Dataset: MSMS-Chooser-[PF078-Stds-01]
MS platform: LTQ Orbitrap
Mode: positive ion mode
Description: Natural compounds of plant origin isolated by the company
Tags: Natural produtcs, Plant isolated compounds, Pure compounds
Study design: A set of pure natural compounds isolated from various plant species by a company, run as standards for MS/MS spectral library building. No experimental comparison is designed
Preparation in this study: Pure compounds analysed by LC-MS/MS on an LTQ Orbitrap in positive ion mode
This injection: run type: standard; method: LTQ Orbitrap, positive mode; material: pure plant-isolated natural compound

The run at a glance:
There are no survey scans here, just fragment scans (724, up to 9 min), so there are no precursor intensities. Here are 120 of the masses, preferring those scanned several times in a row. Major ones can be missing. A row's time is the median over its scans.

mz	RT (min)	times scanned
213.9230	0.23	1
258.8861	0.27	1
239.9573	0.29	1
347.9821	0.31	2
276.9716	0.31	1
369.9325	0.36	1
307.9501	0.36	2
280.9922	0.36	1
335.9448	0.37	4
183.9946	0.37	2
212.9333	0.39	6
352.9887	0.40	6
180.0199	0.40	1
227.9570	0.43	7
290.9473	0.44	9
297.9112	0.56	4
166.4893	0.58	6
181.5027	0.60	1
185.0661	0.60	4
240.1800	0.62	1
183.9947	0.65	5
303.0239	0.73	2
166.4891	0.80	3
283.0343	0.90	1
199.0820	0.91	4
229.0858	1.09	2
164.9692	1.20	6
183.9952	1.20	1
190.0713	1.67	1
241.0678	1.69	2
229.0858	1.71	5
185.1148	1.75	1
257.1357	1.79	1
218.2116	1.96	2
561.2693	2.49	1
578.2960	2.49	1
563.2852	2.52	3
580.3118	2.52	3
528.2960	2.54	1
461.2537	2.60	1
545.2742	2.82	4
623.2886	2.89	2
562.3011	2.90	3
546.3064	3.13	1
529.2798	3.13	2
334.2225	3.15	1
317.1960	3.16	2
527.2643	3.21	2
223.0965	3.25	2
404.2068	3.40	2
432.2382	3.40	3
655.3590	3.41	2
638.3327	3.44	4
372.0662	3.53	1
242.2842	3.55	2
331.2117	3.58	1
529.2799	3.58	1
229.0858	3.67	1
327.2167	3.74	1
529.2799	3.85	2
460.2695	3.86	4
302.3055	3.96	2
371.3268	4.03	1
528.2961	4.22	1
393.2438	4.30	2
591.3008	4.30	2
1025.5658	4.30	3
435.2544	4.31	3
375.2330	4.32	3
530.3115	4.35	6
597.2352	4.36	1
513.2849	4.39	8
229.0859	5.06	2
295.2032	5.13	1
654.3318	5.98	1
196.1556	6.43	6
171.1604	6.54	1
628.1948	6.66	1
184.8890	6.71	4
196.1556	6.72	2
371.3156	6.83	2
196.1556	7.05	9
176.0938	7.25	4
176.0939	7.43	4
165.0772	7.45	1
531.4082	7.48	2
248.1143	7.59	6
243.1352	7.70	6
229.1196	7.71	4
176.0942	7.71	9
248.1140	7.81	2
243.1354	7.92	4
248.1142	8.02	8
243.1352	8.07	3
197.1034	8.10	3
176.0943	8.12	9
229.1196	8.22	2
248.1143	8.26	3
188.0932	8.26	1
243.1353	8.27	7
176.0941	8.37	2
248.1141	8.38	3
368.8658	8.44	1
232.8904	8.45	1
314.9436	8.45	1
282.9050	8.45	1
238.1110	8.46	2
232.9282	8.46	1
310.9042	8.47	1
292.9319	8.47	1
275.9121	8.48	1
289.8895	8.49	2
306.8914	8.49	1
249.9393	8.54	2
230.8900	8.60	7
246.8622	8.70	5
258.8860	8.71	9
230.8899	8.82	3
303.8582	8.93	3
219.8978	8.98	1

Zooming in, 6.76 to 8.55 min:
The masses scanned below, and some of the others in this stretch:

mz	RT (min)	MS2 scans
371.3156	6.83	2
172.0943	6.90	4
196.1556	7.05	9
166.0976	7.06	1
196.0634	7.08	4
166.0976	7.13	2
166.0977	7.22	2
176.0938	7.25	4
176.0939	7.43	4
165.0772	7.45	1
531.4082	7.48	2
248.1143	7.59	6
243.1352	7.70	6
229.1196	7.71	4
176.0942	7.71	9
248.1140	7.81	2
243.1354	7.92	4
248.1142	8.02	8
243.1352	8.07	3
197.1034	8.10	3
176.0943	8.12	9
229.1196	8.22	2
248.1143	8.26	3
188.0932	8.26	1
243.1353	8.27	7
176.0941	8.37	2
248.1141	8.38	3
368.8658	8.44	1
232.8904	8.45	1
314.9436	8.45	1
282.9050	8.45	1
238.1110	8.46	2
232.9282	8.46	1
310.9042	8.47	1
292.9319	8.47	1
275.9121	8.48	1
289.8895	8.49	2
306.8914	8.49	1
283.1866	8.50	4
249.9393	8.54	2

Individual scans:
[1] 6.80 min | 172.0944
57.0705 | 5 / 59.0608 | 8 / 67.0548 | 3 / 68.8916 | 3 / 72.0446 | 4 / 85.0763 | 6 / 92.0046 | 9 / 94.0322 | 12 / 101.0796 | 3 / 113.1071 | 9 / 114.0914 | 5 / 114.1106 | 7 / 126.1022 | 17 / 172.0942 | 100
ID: Small ions: 126.1022 C6H12N3+, 57.0705 C4H9+. Formula: undetermined. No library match.

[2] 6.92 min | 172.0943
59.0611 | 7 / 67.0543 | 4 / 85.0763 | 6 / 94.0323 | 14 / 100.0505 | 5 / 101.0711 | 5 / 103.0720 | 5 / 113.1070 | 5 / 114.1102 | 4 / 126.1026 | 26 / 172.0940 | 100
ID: Small ions: 101.0711 C4H9N2O+. Formula: undetermined. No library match.

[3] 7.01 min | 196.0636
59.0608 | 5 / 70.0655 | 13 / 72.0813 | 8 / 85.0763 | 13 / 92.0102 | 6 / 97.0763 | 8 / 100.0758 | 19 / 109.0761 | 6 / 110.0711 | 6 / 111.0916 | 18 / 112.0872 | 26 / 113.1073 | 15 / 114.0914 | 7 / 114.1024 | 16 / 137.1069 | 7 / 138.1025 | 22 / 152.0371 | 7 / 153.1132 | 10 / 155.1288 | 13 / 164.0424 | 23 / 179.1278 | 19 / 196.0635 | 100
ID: Tentative composition C6H14NO4S+. Some main peaks are unassigned, so the spectrum may be mixed.

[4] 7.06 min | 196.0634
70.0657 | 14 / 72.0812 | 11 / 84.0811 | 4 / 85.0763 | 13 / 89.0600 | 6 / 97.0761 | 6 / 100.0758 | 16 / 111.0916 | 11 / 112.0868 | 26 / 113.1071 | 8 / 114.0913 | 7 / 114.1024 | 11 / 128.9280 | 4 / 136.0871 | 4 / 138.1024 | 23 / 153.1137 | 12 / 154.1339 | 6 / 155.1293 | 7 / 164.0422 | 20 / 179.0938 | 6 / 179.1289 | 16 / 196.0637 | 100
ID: Tentative composition C6H14NO4S+.

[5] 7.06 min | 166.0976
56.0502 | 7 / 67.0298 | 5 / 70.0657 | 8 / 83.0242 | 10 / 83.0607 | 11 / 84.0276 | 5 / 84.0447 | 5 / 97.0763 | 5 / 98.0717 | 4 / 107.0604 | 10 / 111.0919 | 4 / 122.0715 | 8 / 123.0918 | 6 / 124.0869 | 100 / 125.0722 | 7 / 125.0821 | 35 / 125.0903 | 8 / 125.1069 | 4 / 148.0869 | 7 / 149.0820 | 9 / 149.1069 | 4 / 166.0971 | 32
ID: C8H12N3O+; most likely C8H11N3O as [M+H]+. No structure assigned.
Chance of each structure for C8H11N3O [M+H]+: N-(2,5-dimethylpyrimidin-4-yl)acetamide, CC(=O)Nc1nc(C)ncc1C (in silico), p=0.09; CC(=O)Nc1cnc(C)nc1C (in silico), p=0.04; CC(=O)Nc1nc(C)cnc1C (in silico), p=0.04; something else, p=0.83
Fragment ions: 166.0971 precursor; 148.0869 C8H10N3+; 124.0869 C6H10N3+; 123.0918 C7H11N2+; 122.0715 C6H8N3+; 107.0604 C6H7N2+; 97.0763 C5H9N2+; 84.0447 C4H6NO+; 83.0607 C4H7N2+; 83.0242 C3H3N2O+; 70.0657 C4H8N+; 67.0298 C3H3N2+; 56.0502 C3H6N+

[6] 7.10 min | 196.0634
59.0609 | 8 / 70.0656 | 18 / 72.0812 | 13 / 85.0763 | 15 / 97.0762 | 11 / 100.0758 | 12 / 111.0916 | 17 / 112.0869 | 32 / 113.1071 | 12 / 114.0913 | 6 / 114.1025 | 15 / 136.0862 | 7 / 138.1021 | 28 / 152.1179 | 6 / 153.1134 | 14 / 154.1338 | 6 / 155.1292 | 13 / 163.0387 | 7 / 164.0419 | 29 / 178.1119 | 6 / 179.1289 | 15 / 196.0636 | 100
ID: Tentative composition C6H14NO4S+. Some main peaks are unassigned, so the spectrum may be mixed.

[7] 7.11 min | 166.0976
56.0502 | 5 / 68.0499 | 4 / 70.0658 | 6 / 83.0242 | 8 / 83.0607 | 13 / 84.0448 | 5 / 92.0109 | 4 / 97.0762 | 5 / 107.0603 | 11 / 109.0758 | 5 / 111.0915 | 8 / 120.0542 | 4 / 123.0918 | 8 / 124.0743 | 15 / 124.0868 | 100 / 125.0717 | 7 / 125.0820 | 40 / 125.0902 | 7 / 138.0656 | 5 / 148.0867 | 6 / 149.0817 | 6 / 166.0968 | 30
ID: C8H12N3O+; most likely C8H11N3O as [M+H]+. No structure assigned.
Chance of each structure for C8H11N3O [M+H]+: N-(2,5-dimethylpyrimidin-4-yl)acetamide, CC(=O)Nc1nc(C)ncc1C (in silico), p=0.09; CC(=O)Nc1cnc(C)nc1C (in silico), p=0.04; CC(=O)Nc1nc(C)cnc1C (in silico), p=0.04; something else, p=0.83
Fragment ions: 166.0968 precursor; 148.0867 C8H10N3+; 138.0656 C6H8N3O+; 125.0717 C6H9N2O+; 124.0868 C6H10N3+; 123.0918 C7H11N2+; 111.0915 C6H11N2+; 109.0758 C6H9N2+; 107.0603 C6H7N2+; 97.0762 C5H9N2+; 84.0448 C4H6NO+; 83.0607 C4H7N2+; 83.0242 C3H3N2O+; 70.0658 C4H8N+; 68.0499 C4H6N+; 56.0502 C3H6N+

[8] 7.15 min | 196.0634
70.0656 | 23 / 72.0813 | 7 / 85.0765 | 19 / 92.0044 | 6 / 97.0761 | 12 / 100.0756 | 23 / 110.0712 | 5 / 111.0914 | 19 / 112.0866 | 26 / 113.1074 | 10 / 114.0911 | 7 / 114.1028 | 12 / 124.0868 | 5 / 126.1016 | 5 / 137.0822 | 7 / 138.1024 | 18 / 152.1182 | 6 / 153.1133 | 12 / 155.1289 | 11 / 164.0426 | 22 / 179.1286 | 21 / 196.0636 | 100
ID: Tentative composition C6H14NO4S+. Some main peaks are unassigned, so the spectrum may be mixed.

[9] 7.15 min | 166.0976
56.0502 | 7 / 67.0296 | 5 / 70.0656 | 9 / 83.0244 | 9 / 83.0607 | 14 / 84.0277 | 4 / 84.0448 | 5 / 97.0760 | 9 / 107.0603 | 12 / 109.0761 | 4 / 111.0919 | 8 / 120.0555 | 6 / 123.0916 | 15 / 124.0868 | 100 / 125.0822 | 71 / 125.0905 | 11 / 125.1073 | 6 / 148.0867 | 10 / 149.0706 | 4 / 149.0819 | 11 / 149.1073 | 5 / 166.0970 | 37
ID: C8H12N3O+; most likely C8H11N3O as [M+H]+. No structure assigned.
Chance of each structure for C8H11N3O [M+H]+: N-(2,5-dimethylpyrimidin-4-yl)acetamide, CC(=O)Nc1nc(C)ncc1C (in silico), p=0.09; CC(=O)Nc1cnc(C)nc1C (in silico), p=0.04; CC(=O)Nc1nc(C)cnc1C (in silico), p=0.04; something else, p=0.83
Fragment ions: 166.0970 precursor; 148.0867 C8H10N3+; 124.0868 C6H10N3+; 123.0916 C7H11N2+; 120.0555 C6H6N3+; 111.0919 C6H11N2+; 109.0761 C6H9N2+; 107.0603 C6H7N2+; 97.0760 C5H9N2+; 84.0448 C4H6NO+; 83.0607 C4H7N2+; 83.0244 C3H3N2O+; 70.0656 C4H8N+; 67.0296 C3H3N2+; 56.0502 C3H6N+

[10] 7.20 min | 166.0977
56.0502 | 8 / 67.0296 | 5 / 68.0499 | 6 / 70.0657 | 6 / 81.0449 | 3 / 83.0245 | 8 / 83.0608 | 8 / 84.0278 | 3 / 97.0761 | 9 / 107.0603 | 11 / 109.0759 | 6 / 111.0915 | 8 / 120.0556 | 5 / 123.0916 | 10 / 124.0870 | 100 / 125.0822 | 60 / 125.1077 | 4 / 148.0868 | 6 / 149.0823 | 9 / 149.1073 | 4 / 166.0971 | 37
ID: C8H12N3O+; most likely C8H11N3O as [M+H]+. No structure assigned.
Chance of each structure for C8H11N3O [M+H]+: N-(2,5-dimethylpyrimidin-4-yl)acetamide, CC(=O)Nc1nc(C)ncc1C (in silico), p=0.09; CC(=O)Nc1cnc(C)nc1C (in silico), p=0.04; CC(=O)Nc1nc(C)cnc1C (in silico), p=0.04; something else, p=0.83
Fragment ions: 166.0971 precursor; 148.0868 C8H10N3+; 124.0870 C6H10N3+; 123.0916 C7H11N2+; 120.0556 C6H6N3+; 111.0915 C6H11N2+; 109.0759 C6H9N2+; 107.0603 C6H7N2+; 97.0761 C5H9N2+; 83.0608 C4H7N2+; 83.0245 C3H3N2O+; 70.0657 C4H8N+; 68.0499 C4H6N+; 67.0296 C3H3N2+; 56.0502 C3H6N+

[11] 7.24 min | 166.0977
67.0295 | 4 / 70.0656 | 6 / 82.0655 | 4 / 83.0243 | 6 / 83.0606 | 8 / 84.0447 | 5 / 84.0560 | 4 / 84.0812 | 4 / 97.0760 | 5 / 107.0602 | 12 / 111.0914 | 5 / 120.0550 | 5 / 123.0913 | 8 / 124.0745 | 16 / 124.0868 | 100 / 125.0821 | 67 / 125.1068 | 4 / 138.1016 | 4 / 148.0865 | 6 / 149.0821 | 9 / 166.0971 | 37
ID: Tentatively N-(4,6-dimethylpyrimidin-2-yl)acetamide, CC(=O)Nc1nc(C)cc(C)n1 (C8H11N3O, [M+H]+).
Chance of each structure for C8H11N3O [M+H]+: N-(4,6-dimethylpyrimidin-2-yl)acetamide, CC(=O)Nc1nc(C)cc(C)n1, p=0.63; something else, p=0.37
Fragment ions: 166.0971 precursor; 148.0865 C8H10N3+; 124.0868 C6H10N3+; 123.0913 C7H11N2+; 120.0550 C6H6N3+; 111.0914 C6H11N2+; 107.0602 C6H7N2+; 97.0760 C5H9N2+; 84.0447 C4H6NO+; 83.0606 C4H7N2+; 83.0243 C3H3N2O+; 82.0655 C5H8N+; 70.0656 C4H8N+; 67.0295 C3H3N2+

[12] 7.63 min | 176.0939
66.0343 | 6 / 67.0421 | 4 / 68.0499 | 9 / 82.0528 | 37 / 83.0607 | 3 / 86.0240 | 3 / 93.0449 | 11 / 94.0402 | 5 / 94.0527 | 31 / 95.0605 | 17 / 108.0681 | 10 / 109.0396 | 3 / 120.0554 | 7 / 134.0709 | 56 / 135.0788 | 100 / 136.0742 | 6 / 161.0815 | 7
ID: Composition C8H10N5+; not identified further.
Fragment ions: 135.0788 C7H9N3+•; 134.0709 C7H8N3+; 120.0554 C6H6N3+; 108.0681 C6H8N2+•; 95.0605 C5H7N2+; 94.0527 C5H6N2+•; 94.0402 C4H4N3+; 93.0449 C5H5N2+; 68.0499 C4H6N+; 66.0343 C4H4N+

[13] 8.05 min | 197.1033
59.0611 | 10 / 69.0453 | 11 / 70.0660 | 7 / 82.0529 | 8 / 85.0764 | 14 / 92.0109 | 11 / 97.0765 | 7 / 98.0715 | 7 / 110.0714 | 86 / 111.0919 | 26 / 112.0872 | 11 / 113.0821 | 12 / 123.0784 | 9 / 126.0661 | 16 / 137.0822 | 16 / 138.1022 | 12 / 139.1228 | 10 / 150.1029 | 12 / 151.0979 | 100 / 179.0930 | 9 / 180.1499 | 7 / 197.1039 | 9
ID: Composition C8H13N4O2+; not identified further.
Fragment ions: 197.1039 precursor; 179.0930 C8H11N4O+; 151.0979 C7H11N4+; 138.1022 C7H12N3+; 137.0822 C6H9N4+; 126.0661 C5H8N3O+; 113.0821 C4H9N4+; 112.0872 C5H10N3+; 111.0919 C6H11N2+; 110.0714 C5H8N3+; 98.0715 C4H8N3+; 97.0765 C5H9N2+; 85.0764 C4H9N2+; 70.0660 C4H8N+; 69.0453 C3H5N2+; 59.0611 C2H7N2+

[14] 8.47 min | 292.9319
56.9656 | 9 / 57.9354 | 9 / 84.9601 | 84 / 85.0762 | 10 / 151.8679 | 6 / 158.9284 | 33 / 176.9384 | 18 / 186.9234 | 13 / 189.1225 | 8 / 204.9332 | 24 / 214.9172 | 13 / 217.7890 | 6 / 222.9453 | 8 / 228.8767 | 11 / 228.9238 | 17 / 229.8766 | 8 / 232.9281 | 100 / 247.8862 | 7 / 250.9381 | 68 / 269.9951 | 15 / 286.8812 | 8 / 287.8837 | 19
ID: Reads as inorganic or metal-containing ion.

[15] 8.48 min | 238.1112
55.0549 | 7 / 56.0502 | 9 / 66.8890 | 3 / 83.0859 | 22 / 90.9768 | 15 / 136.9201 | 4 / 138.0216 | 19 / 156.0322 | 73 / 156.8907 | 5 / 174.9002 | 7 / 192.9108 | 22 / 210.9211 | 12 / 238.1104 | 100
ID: Tentatively 3-(cyclohexylamino)-2-hydroxy-1-propanesulfonic acid, O=S(=O)(O)CC(O)CNC1CCCCC1 (C9H19NO4S, [M+H]+). Class: Organic sulfonic acids and derivatives.
Chance of each structure for C9H19NO4S [M+H]+: 3-(cyclohexylamino)-2-hydroxy-1-propanesulfonic acid, O=S(=O)(O)CC(O)CNC1CCCCC1, p=0.67; something else, p=0.33
Fragment ions: 238.1104 precursor; 156.0322 C3H10NO4S+; 138.0216 C3H8NO3S+; 83.0859 C6H11+; 56.0502 C3H6N+; 55.0549 C4H7+

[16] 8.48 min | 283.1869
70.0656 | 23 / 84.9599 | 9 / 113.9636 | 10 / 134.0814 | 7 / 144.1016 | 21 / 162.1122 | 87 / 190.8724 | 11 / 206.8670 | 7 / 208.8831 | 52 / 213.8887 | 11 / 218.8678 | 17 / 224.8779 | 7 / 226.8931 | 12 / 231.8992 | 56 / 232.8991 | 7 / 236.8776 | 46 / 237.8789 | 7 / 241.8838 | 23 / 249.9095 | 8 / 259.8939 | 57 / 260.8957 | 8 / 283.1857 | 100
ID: C11H27N2O6+; most likely C11H26N2O6 as [M+H]+. No structure assigned. Some main peaks are unassigned, so the spectrum may be mixed.

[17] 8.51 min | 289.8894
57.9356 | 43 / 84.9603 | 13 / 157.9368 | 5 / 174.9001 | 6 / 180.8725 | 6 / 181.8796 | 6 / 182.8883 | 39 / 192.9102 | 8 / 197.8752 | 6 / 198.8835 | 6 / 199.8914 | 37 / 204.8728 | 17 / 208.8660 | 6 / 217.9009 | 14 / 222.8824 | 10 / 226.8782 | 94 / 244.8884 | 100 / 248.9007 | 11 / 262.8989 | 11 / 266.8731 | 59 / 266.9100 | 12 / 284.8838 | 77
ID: Reads as inorganic or metal-containing ion.

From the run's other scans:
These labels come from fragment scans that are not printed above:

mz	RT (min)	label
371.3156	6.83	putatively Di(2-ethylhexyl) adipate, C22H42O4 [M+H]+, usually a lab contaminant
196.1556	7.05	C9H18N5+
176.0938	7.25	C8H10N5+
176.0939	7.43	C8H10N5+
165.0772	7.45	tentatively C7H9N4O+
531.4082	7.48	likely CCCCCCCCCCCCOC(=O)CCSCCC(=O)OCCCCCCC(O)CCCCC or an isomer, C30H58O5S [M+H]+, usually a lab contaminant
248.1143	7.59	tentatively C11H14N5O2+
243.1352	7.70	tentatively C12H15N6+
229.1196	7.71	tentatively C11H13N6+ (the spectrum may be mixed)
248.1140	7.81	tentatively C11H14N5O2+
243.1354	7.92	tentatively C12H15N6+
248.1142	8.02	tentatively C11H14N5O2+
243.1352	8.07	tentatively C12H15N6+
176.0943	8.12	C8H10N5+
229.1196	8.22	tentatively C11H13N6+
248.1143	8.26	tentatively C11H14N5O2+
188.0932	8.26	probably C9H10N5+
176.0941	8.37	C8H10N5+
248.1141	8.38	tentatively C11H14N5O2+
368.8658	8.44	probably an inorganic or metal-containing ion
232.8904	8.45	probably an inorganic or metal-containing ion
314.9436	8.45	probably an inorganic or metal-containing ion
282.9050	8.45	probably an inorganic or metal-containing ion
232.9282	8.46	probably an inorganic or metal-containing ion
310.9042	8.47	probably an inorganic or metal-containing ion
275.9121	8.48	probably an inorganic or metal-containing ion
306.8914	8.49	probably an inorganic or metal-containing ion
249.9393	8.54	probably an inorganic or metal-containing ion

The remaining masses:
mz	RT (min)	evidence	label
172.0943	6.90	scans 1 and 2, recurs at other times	no label (perhaps background, or a peak's tail)
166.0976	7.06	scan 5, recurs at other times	probably C8H11N3O [M+H]+ (perhaps background, or a peak's tail)
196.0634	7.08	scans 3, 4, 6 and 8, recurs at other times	tentatively C6H14NO4S+ (the spectrum may be mixed) (perhaps background, or a peak's tail)
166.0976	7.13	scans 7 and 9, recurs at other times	probably C8H11N3O [M+H]+ (perhaps background, or a peak's tail)
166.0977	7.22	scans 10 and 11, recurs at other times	tentatively N-(4,6-dimethylpyrimidin-2-yl)acetamide, C8H11N3O [M+H]+ (perhaps background, or a peak's tail)
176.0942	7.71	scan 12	C8H10N5+
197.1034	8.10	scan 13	C8H13N4O2+
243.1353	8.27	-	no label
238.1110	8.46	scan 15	tentatively 3-(cyclohexylamino)-2-hydroxy-1-propanesulfonic acid, C9H19NO4S [M+H]+
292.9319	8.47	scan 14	probably an inorganic or metal-containing ion
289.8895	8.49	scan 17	probably an inorganic or metal-containing ion
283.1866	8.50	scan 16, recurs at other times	probably C11H26N2O6 [M+H]+ (the spectrum may be mixed) (perhaps background, or a peak's tail)